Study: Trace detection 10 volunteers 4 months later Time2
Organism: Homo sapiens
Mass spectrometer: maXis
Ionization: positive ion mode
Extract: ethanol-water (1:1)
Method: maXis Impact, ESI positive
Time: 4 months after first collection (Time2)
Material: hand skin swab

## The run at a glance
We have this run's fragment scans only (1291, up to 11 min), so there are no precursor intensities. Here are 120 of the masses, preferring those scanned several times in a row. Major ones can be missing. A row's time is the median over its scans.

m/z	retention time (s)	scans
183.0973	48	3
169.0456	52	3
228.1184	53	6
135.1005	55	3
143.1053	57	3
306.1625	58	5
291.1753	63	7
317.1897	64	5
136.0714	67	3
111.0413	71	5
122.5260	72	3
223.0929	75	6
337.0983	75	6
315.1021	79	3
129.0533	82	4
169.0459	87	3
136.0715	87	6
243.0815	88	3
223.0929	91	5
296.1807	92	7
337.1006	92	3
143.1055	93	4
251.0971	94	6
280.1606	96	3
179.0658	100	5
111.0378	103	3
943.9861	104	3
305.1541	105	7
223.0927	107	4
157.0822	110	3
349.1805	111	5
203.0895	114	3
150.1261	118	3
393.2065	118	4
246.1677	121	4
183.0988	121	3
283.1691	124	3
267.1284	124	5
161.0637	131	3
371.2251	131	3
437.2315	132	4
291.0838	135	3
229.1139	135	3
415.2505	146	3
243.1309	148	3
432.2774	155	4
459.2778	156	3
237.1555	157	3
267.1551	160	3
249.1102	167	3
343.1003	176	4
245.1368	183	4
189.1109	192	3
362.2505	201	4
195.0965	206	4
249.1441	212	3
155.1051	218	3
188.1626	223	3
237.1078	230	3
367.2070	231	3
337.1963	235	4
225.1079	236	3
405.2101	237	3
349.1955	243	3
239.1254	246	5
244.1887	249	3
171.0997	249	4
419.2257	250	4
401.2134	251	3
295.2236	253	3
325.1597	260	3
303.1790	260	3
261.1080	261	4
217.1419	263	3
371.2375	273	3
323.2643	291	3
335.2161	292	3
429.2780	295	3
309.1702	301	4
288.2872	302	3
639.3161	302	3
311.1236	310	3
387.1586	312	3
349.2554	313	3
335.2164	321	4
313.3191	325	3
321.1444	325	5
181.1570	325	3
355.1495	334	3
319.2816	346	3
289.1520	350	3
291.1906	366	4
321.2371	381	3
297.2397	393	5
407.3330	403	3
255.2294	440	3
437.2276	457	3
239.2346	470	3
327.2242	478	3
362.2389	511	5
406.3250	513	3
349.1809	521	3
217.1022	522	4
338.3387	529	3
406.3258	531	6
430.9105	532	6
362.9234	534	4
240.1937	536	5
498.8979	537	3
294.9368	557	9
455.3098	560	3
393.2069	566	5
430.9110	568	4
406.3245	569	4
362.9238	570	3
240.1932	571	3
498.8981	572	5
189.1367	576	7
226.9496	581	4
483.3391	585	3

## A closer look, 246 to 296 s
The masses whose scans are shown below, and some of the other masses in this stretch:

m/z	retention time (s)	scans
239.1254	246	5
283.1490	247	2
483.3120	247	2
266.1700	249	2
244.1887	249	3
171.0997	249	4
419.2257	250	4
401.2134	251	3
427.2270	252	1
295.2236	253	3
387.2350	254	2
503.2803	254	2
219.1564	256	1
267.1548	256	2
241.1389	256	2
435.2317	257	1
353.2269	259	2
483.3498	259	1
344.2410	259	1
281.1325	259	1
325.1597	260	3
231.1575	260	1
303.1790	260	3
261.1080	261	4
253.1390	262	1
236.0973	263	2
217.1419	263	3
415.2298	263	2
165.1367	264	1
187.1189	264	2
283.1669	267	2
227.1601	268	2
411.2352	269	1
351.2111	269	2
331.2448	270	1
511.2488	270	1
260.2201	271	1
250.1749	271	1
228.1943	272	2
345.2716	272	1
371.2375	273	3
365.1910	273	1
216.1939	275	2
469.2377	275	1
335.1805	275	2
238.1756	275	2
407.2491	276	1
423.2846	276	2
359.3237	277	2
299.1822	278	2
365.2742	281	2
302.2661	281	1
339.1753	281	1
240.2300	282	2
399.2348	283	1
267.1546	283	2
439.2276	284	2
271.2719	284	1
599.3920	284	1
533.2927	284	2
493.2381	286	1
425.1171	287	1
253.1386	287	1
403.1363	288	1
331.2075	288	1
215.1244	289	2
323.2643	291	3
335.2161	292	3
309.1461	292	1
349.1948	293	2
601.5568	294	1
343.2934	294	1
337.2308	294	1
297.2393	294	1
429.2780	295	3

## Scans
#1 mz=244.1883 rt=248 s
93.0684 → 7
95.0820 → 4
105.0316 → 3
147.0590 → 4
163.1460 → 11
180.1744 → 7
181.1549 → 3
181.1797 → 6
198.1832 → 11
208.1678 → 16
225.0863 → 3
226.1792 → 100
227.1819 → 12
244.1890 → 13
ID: Best ion formula, uncertain: C13H26NO3+. (p = 0.83).
Peak assignments: 93.0684 C7H9+; 180.1744 C12H22N+; 198.1832 C12H24NO+; 208.1678 C13H22NO+; 226.1792 C13H24NO2+; 244.1890 C13H26NO3+ (precursor)

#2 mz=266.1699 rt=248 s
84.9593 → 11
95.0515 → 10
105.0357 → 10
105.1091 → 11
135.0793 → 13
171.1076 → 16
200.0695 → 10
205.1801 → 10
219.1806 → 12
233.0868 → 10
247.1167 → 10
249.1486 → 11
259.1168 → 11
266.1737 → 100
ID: Best ion formula, uncertain: C13H25NNaO3+. Another ion of the same compound would help confirm this.

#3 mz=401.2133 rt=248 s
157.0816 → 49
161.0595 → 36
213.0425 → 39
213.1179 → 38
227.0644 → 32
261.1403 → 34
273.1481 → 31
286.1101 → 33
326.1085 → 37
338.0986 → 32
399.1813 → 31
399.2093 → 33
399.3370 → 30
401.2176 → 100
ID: Best ion formula, uncertain: C20H33O8+. Another ion of the same compound would help confirm this. Much of the strong signal is not assigned to this ion.

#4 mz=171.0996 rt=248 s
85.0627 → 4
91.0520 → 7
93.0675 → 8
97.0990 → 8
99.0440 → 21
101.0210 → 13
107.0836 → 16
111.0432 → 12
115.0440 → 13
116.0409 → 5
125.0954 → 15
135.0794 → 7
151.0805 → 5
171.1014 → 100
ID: Likely formula C9H14O3 ([M+H]+, ion C9H15O3+).

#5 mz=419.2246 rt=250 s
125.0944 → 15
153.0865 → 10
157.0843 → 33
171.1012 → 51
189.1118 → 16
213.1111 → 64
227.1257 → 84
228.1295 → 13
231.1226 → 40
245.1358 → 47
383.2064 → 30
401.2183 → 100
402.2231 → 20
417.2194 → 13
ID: Best ion formula, uncertain: C20H35O9+.
Peak assignments: 125.0944 C8H13O+; 157.0843 C8H13O3+; 171.1012 C9H15O3+; 189.1118 C9H17O4+; 213.1111 C11H17O4+; 227.1257 C12H19O4+; 231.1226 C11H19O5+; 245.1358 C12H21O5+; 383.2064 C20H31O7+; 401.2183 C20H33O8+

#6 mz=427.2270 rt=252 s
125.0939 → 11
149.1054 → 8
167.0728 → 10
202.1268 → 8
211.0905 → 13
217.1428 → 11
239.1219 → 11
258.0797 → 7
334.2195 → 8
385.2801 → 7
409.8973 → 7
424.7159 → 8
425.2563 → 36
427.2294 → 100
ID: The ion is C20H36NaO8+. Another ion of the same compound would help confirm this.

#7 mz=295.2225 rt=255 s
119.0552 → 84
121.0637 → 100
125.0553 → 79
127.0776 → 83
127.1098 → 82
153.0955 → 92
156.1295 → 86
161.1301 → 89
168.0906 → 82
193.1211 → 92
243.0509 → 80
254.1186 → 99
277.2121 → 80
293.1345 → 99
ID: Best ion formula, uncertain: C18H31O3+. This scan alone may not settle the call. Much of the strong signal is not assigned to this ion.

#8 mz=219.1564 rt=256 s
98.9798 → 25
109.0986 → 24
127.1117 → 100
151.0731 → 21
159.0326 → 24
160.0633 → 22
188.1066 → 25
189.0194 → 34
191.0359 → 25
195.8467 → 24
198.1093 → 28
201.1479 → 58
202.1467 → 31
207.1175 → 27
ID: The ion is C11H23O4+. This scan alone may not settle the call. Much of the strong signal is not assigned to this ion.

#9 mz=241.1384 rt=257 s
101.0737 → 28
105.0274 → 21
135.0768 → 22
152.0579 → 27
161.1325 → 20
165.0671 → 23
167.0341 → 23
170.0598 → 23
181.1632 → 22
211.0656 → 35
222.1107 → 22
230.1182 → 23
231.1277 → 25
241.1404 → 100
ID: Best ion formula, uncertain: C11H22NaO4+. Another ion of the same compound would help confirm this. Much of the strong signal is not assigned to this ion.

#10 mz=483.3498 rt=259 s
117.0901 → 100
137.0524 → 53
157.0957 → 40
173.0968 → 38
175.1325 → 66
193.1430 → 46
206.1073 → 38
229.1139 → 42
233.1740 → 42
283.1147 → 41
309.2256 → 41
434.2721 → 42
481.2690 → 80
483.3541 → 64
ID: Best ion formula, uncertain: C24H51O9+. This scan alone may not settle the call. Much of the strong signal is not assigned to this ion.

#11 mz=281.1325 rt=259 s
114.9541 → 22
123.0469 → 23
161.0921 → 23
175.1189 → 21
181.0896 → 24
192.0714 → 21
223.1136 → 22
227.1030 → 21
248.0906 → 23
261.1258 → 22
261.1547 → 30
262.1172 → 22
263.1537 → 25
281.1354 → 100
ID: Best ion formula, uncertain: C13H22NaO5+. Another ion of the same compound would help confirm this. Much of the strong signal is not assigned to this ion.

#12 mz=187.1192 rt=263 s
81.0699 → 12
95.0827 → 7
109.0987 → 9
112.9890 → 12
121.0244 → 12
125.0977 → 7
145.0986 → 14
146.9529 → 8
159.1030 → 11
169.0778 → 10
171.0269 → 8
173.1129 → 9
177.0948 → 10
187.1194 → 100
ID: The ion is C10H16N2Na+. Another ion of the same compound would help confirm this.

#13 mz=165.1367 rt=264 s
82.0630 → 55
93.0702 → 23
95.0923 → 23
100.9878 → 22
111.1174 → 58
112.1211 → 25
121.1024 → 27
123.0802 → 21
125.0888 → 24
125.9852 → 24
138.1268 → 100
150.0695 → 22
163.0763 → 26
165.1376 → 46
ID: Best ion formula, uncertain: C10H17N2+. This scan alone may not settle the call.

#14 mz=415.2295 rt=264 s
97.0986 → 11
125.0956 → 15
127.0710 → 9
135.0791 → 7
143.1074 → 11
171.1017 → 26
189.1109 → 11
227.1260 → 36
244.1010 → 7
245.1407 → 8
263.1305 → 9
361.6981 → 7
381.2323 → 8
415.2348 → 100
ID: Best ion formula, uncertain: C21H35O8+. Another ion of the same compound would help confirm this.

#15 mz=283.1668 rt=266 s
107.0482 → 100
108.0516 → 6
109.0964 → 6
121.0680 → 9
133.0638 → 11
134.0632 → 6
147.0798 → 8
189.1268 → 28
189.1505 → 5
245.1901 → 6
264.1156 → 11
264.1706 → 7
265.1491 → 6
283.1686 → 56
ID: Best ion formula, uncertain: C19H23O2+. This scan alone may not settle the call. (p = 0.79).
Peak assignments: 107.0482 C7H7O+; 133.0638 C9H9O+; 147.0798 C10H11O+; 189.1268 C13H17O+; 283.1686 C19H23O2+ (precursor)

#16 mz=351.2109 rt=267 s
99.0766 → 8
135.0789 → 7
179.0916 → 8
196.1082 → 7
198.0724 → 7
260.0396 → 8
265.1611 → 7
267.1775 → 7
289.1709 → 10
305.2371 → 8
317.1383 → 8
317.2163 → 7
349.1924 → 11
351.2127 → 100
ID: Best ion formula, uncertain: C18H32NaO5+. Another ion of the same compound would help confirm this.

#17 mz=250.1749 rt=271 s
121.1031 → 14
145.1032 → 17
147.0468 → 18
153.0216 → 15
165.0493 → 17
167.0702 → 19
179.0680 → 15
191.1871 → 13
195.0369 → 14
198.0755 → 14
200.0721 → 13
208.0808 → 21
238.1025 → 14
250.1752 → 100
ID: Best ion formula, uncertain: C13H25NNaO2+. Another ion of the same compound would help confirm this.

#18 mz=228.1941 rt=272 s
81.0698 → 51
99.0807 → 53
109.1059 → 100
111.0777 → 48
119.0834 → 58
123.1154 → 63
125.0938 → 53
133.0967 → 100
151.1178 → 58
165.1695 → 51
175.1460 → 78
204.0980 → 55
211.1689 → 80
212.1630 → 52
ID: Best ion formula, uncertain: C13H26NO2+. Much of the strong signal is not assigned to this ion.

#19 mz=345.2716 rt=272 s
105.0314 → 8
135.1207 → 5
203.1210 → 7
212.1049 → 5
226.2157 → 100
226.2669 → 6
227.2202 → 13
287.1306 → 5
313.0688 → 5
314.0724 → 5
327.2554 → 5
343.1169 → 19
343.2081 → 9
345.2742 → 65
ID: Tentatively CCCCCCCCCCCC(=O)NCCN(CCO)CC(=O)O or a related isomer (C18H36N2O4, [M+H]+). This scan alone may not settle the call. (p = 0.62).
Peak assignments: 226.2157 C14H28NO+; 345.2742 C18H37N2O4+ (precursor)

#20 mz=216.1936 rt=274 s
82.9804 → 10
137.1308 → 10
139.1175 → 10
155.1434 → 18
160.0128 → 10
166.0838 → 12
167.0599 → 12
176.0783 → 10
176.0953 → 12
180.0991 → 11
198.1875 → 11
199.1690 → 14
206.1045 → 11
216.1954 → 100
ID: Best ion formula, uncertain: C12H26NO2+. This scan alone may not settle the call.

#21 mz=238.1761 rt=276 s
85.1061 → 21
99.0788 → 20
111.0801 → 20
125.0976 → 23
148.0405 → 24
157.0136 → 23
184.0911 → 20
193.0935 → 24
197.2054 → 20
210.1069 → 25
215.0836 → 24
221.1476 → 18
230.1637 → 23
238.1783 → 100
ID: Best ion formula, uncertain: C12H25NNaO2+. Another ion of the same compound would help confirm this. Much of the strong signal is not assigned to this ion.

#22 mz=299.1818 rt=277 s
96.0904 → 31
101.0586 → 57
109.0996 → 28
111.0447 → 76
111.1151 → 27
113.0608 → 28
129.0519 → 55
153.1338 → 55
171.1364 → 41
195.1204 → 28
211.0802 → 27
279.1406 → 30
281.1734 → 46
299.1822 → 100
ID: Best ion formula, uncertain: C16H27O5+. This scan alone may not settle the call. Much of the strong signal is not assigned to this ion.

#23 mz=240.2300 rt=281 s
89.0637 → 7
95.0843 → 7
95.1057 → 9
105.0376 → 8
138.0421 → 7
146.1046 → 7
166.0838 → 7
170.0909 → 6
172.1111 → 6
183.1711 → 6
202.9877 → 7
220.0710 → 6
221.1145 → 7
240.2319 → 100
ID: Best ion formula, uncertain: C15H30NO+. May be an in-source fragment.

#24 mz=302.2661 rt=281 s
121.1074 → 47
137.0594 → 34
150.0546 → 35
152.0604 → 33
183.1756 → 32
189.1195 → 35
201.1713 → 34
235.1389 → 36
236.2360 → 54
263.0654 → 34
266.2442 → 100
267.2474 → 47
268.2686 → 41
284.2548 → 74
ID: Best ion formula, uncertain: C17H36NO3+. This scan alone may not settle the call. Much of the strong signal is not assigned to this ion.

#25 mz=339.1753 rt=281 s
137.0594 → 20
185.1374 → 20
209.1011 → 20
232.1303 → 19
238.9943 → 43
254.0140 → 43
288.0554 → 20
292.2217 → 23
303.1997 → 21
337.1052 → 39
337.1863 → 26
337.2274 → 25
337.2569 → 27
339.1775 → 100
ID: Best ion formula, uncertain: C16H28NaO6+. Another ion of the same compound would help confirm this. Much of the strong signal is not assigned to this ion.

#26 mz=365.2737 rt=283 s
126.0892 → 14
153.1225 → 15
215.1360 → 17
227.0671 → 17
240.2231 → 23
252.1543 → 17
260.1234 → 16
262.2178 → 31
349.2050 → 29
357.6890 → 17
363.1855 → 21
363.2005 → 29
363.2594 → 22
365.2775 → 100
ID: Best ion formula, uncertain: C19H38N2NaO3+. This scan alone may not settle the call.

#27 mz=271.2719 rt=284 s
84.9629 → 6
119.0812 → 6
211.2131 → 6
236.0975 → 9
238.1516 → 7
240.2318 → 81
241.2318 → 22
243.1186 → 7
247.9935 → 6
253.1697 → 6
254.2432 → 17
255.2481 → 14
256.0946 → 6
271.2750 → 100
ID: Tentatively putrescine-C12:0, CCCCCCCCCCCC(=O)NCCCCN or a related isomer (C16H34N2O, [M+H]+). (p = 0.58).
Peak assignments: 240.2318 C15H30NO+; 271.2750 C16H35N2O+ (precursor)

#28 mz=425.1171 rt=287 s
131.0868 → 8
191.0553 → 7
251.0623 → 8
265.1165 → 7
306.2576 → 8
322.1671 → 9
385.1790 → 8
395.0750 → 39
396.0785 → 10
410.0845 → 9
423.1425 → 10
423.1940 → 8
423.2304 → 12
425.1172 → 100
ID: Best ion formula, uncertain: C21H22NaO8+. This scan alone may not settle the call.

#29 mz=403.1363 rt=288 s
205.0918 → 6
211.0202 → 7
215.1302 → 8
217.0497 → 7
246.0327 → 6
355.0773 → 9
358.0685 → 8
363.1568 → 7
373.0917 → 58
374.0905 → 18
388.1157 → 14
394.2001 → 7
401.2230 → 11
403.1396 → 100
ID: Best ion formula, uncertain: C21H23O8+.

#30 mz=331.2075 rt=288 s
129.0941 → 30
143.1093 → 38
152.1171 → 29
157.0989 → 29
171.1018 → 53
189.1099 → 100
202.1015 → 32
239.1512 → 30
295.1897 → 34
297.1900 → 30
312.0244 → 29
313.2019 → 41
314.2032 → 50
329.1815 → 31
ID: Best ion formula, uncertain: C17H31O6+. This scan alone may not settle the call. Much of the strong signal is not assigned to this ion.

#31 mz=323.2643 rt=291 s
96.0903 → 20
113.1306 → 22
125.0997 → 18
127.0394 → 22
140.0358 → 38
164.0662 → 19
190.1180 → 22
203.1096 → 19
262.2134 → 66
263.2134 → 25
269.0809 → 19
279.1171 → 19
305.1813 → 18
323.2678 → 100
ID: Best ion formula, uncertain: C17H36N2NaO2+. Another ion of the same compound would help confirm this.

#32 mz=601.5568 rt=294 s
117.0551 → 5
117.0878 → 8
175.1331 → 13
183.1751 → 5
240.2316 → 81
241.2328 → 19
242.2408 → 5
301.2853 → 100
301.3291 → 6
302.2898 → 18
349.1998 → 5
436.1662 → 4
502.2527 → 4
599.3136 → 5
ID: Best ion formula, uncertain: C34H73N4O4+. This scan alone may not settle the call. (p = 0.83).
Peak assignments: 117.0551 C5H9O3+; 175.1331 C9H19O3+; 183.1751 C12H23O+; 240.2316 C15H30NO+; 301.3291 C17H41N4+

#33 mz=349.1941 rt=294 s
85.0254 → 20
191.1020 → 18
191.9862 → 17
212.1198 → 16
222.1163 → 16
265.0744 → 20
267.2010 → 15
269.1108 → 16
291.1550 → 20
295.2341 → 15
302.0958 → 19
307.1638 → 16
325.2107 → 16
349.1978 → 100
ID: Best ion formula, uncertain: C18H30NaO5+. Another ion of the same compound would help confirm this.

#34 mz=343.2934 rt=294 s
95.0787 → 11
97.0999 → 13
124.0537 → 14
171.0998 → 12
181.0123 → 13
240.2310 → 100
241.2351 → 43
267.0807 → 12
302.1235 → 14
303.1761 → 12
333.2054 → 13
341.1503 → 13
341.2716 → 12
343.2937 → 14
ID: Best ion formula, uncertain: C19H39N2O3+. Much of the strong signal is not assigned to this ion.

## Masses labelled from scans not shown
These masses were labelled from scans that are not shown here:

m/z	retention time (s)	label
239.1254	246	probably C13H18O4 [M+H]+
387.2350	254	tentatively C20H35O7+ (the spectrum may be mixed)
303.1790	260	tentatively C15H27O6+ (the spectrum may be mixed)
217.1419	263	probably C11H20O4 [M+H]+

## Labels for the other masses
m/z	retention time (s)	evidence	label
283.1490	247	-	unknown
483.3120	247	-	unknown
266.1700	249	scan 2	tentatively C13H25NNaO3+
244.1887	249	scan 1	tentatively C13H26NO3+
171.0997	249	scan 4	probably C9H14O3 [M+H]+
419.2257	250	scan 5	tentatively C20H35O9+
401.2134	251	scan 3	tentatively C20H33O8+ (the spectrum may be mixed)
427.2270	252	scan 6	probably C20H36NaO8+
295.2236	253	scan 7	tentatively C18H31O3+ (the spectrum may be mixed)
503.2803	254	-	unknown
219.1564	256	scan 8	probably C11H23O4+ (the spectrum may be mixed)
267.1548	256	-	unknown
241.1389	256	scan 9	tentatively C11H22NaO4+ (the spectrum may be mixed)
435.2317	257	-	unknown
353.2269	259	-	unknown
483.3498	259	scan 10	tentatively C24H51O9+ (the spectrum may be mixed)
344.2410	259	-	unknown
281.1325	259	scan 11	tentatively C13H22NaO5+ (the spectrum may be mixed)
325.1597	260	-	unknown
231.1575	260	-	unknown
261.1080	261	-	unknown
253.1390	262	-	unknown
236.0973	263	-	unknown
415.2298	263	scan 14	tentatively C21H35O8+
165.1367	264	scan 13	tentatively C10H17N2+
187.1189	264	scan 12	probably C10H16N2Na+
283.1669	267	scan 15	tentatively C19H23O2+
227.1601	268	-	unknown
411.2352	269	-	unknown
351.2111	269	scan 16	tentatively C18H32NaO5+
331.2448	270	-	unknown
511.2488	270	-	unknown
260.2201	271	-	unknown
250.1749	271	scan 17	tentatively C13H25NNaO2+
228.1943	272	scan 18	tentatively C13H26NO2+ (the spectrum may be mixed)
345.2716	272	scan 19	tentatively CCCCCCCCCCCC(=O)NCCN(CCO)CC(=O)O or an isomer, C18H36N2O4 [M+H]+, usually a lab contaminant
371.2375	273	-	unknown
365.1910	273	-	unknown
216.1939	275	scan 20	tentatively C12H26NO2+
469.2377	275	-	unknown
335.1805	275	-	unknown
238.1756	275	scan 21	tentatively C12H25NNaO2+ (the spectrum may be mixed)
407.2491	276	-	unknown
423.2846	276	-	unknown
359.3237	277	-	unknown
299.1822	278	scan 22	tentatively C16H27O5+ (the spectrum may be mixed)
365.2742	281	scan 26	tentatively C19H38N2NaO3+
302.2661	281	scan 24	tentatively C17H36NO3+ (the spectrum may be mixed)
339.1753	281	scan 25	tentatively C16H28NaO6+ (the spectrum may be mixed)
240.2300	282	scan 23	tentatively C15H30NO+
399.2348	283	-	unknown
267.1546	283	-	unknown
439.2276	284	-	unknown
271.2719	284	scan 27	tentatively putrescine-C12:0 or an isomer, C16H34N2O [M+H]+
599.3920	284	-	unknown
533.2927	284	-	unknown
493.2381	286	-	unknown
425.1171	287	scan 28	tentatively C21H22NaO8+
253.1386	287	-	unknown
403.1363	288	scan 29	tentatively C21H23O8+
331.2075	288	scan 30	tentatively C17H31O6+ (the spectrum may be mixed)
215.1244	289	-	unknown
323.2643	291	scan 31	tentatively C17H36N2NaO2+
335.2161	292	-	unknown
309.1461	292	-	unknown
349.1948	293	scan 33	tentatively C18H30NaO5+
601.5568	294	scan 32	tentatively C34H73N4O4+
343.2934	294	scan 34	tentatively C19H39N2O3+ (the spectrum may be mixed)
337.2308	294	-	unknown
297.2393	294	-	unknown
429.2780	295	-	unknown